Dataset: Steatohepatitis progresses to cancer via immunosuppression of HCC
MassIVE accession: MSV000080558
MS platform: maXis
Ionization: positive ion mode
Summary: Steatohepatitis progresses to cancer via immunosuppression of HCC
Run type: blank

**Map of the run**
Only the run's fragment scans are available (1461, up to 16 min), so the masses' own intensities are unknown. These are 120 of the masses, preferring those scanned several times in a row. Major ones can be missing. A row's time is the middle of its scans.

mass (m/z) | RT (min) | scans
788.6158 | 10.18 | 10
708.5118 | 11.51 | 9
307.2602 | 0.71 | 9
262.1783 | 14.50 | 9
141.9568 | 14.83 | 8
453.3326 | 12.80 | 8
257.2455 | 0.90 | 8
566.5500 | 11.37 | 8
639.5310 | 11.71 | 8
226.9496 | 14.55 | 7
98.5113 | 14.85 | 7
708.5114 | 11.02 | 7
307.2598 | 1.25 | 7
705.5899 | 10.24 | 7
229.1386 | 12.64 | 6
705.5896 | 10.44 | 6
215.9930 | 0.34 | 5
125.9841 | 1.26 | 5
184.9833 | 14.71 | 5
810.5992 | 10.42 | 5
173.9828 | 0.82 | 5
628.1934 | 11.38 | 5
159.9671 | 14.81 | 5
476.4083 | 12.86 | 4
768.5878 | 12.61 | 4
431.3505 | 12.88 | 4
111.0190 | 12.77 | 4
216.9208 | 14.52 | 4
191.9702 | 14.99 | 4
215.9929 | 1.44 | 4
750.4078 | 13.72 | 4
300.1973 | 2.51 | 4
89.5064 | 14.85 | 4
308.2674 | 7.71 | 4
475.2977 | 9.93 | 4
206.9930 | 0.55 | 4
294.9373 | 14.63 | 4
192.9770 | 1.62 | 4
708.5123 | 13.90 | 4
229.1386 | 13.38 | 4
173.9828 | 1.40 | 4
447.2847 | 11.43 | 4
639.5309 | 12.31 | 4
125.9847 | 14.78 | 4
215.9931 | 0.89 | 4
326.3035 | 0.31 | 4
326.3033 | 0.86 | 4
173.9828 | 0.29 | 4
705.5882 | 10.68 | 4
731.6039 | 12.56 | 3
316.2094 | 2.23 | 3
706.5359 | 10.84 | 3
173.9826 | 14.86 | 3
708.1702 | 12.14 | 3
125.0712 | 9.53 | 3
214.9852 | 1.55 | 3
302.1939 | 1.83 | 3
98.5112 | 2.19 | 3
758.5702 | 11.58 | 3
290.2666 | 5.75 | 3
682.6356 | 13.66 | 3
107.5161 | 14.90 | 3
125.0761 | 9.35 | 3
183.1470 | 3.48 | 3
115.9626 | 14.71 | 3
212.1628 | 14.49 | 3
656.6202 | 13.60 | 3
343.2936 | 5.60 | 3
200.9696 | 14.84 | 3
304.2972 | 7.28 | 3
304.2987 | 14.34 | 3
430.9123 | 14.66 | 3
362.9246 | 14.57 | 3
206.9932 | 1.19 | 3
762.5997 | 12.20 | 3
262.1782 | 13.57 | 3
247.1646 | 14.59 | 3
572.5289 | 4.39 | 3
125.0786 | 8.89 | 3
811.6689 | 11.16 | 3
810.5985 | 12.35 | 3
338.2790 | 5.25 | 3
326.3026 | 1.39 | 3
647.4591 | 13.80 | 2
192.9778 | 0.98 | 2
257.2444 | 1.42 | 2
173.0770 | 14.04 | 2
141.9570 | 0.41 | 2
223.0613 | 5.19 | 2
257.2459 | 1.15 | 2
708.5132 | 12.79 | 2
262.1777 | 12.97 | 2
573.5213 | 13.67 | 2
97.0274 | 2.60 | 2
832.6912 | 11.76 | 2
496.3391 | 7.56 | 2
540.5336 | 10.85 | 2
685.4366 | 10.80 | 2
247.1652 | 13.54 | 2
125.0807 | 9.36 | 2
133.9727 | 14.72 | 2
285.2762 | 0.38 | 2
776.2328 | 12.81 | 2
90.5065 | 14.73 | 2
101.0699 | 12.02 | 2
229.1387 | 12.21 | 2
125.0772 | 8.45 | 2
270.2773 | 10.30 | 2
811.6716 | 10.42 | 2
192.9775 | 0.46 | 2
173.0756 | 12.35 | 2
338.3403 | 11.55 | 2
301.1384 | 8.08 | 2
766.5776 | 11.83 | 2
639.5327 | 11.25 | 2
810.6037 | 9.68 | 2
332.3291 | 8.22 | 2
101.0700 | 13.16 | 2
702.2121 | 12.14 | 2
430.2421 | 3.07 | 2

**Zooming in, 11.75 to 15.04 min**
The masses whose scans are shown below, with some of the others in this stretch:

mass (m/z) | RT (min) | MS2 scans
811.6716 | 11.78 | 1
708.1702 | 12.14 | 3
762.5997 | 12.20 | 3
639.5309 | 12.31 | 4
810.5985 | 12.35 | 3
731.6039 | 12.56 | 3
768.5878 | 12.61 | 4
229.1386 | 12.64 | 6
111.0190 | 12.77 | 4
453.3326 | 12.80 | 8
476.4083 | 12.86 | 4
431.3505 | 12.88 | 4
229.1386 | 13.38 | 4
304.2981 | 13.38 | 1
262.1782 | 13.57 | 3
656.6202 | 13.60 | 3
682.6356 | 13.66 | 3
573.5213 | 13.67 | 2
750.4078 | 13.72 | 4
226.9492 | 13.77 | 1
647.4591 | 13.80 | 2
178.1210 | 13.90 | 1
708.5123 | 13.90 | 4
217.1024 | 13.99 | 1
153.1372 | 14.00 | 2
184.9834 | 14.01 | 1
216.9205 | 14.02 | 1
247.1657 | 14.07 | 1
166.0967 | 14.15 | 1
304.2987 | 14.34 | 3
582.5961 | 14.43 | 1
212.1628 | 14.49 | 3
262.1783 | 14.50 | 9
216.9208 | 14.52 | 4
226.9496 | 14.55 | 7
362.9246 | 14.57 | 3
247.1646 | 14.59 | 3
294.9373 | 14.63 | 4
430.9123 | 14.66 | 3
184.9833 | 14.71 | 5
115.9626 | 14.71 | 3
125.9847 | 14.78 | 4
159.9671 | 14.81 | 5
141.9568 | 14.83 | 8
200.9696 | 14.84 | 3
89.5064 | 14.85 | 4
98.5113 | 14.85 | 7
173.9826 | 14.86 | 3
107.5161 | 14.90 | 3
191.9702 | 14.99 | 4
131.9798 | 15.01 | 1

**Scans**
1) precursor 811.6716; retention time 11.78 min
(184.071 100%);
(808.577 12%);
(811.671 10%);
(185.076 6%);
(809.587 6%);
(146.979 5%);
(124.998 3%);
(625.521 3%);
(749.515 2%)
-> The ion is C47H92N2O6P+. Much of the strong signal is not assigned to this ion.

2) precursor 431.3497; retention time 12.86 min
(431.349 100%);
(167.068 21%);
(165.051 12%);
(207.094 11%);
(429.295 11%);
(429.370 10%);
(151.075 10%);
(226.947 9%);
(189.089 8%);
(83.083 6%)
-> Tentative composition C28H47O3+. This scan alone may not settle the call.

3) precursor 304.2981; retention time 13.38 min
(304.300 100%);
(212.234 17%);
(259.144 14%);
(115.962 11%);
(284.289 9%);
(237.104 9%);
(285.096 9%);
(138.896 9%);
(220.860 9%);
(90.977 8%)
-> Tentative composition C21H38N+. This scan alone may not settle the call.

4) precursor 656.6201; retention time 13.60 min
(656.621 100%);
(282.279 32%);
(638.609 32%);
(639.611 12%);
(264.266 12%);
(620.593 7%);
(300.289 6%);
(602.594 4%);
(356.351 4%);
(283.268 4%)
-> Likely formula C40H81NO5 ([M+H]+, ion C40H82NO5+). (p = 0.90). Likely class: Sphingolipids.
Peak assignments: 656.621: precursor; 638.609: C40H80NO4+ (loss of H2O); 620.593: C40H78NO3+ (loss of 2 H2O); 356.351: C22H46NO2+; 300.289: C18H38NO2+; 282.279: C18H36NO+; 264.266: C18H34N+

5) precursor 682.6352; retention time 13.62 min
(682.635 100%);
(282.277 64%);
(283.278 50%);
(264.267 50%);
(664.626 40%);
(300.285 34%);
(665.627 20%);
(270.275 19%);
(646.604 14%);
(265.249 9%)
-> Likely formula C42H83NO5 ([M+H]+, ion C42H84NO5+). (p = 0.84). Likely class: Sphingolipids.
Peak assignments: 682.635: precursor; 664.626: C42H82NO4+ (loss of H2O); 282.277: C18H36NO+; 265.249: C18H33O+; 264.267: C18H34N+

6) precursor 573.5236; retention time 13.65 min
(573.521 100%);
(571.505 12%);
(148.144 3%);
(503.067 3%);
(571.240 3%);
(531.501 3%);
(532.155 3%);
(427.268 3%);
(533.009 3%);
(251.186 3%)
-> Tentative composition C36H70NaO3+. This ion alone may not settle the call.

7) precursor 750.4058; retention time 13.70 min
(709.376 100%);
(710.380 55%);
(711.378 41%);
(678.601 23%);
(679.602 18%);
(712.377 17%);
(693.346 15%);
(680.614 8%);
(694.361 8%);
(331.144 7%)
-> Tentative formulas, best first: C39H60NO13+, score 0.16.

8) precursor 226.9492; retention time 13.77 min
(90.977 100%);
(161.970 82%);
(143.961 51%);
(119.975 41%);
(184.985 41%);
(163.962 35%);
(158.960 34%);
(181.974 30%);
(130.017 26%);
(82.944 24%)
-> Reads as salt cluster ion. This scan alone may not settle the call. (p = 0.74)

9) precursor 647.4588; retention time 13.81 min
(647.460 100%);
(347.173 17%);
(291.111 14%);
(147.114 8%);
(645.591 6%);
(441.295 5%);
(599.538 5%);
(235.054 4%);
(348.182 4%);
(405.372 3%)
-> Tentatively Irgafos 168, CC(C)(C)c1ccc(OP(Oc2ccc(C(C)(C)C)cc2C(C)(C)C)Oc2ccc(C(C)(C)C)cc2C(C)(C)C)c(C(C)(C)C)c1 or a related isomer (C42H63O3P, [M+H]+).

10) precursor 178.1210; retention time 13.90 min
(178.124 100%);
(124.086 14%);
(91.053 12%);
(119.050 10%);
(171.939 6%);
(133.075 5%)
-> The ion is C11H16NO+. This scan alone may not settle the call.

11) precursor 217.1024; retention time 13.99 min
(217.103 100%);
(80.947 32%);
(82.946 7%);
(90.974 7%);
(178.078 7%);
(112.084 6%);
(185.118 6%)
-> Reads as inorganic or metal-containing ion. This scan alone may not settle the call. (p = 0.69)

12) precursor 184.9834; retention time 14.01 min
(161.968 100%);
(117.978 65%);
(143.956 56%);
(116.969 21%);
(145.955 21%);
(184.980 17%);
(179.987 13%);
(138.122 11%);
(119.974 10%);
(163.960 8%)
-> Reads as inorganic or metal-containing ion. (p = 0.80)

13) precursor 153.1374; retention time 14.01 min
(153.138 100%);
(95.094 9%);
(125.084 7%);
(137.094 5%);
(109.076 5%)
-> Tentative composition C9H17N2+. This scan alone may not settle the call.

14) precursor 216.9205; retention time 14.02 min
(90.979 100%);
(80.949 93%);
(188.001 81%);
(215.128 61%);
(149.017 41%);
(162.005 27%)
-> Probably not a sample metabolite as such: salt cluster ion, C2O2ClF3Na3+. This scan alone may not settle the call. (p = 0.95)

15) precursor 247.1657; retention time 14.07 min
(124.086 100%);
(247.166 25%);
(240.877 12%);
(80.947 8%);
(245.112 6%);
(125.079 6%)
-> Tentative composition C12H19N6+. This scan alone may not settle the call. (p = 0.90).
Peak assignments: 247.166: precursor; 124.086: C6H10N3+ (loss of C6H9N3)

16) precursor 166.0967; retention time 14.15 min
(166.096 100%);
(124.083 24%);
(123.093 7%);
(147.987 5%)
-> The ion is C8H12N3O+. This scan alone may not settle the call.

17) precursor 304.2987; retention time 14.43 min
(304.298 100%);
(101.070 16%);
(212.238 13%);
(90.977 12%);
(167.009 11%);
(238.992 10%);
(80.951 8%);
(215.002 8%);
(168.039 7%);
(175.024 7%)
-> The ion is C21H38N+. This scan alone may not settle the call.

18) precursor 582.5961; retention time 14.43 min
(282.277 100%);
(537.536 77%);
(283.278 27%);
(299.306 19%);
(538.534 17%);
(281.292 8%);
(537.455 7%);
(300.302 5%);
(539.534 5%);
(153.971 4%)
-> Likely N-[2-(hexadecanoylamino)ethyl]octadecanamide, CCCCCCCCCCCCCCCCCC(=O)NCCNC(=O)CCCCCCCCCCCCCCC or a close isomer (C36H72N2O2, [M+NH4]+). (p = 0.72).
Peak assignments: 538.534: C33H68N3O2+ (loss of C3H8); 537.536: C34H69N2O2+ (loss of C2H7N); 300.302: C17H38N3O+; 299.306: C18H39N2O+; 282.277: C18H36NO+

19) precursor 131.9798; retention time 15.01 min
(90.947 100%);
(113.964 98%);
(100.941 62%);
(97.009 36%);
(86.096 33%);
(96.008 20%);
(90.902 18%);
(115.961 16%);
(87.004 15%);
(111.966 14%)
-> Reads as inorganic or metal-containing ion. (p = 0.80)

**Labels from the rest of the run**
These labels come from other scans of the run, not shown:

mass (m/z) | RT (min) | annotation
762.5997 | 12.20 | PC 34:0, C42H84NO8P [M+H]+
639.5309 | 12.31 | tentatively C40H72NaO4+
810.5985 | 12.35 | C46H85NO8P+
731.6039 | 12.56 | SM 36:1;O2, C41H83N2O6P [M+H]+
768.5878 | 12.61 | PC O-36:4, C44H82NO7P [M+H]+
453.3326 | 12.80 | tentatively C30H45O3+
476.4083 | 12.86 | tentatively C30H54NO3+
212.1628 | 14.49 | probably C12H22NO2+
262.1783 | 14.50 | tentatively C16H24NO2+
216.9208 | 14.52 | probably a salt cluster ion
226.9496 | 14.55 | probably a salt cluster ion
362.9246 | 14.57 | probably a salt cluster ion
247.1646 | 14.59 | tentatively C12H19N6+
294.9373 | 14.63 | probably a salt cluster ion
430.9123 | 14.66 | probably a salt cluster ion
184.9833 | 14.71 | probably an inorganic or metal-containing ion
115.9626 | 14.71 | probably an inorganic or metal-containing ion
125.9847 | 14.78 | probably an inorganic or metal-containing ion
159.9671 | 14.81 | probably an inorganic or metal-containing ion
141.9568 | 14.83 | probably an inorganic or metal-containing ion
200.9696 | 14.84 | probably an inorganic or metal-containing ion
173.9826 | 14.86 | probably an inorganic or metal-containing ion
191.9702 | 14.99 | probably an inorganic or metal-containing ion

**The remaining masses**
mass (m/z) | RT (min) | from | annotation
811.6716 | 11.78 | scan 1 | probably C47H92N2O6P+ (the spectrum may be mixed)
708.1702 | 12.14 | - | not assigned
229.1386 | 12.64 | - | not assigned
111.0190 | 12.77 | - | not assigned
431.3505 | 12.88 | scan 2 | tentatively C28H47O3+
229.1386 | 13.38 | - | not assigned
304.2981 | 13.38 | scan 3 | tentatively C21H38N+
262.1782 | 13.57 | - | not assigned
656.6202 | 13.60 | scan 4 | probably C40H81NO5 [M+H]+
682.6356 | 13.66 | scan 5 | probably C42H83NO5 [M+H]+
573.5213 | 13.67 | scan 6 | tentatively C36H70NaO3+
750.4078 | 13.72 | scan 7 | not assigned
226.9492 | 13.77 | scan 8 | probably a salt cluster ion
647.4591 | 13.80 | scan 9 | tentatively Irgafos 168 or an isomer, C42H63O3P [M+H]+, usually a lab contaminant
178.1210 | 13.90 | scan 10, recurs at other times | probably C11H16NO+ (perhaps background, or a peak's tail)
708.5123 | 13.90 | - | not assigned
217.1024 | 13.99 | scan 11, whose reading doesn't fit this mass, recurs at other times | not assigned (perhaps background, or a peak's tail)
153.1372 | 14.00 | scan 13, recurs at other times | tentatively C9H17N2+ (perhaps background, or a peak's tail)
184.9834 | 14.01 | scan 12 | probably an inorganic or metal-containing ion
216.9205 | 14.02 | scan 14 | probably a salt cluster ion
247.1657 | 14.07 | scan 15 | tentatively C12H19N6+
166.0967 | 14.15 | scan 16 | probably C8H12N3O+
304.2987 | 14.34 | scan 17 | probably C21H38N+
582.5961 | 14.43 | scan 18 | likely N-[2-(hexadecanoylamino)ethyl]octadecanamide or an isomer, C36H72N2O2 [M+NH4]+, usually a lab contaminant
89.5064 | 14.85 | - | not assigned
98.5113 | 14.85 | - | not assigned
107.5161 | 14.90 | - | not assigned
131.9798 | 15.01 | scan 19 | probably an inorganic or metal-containing ion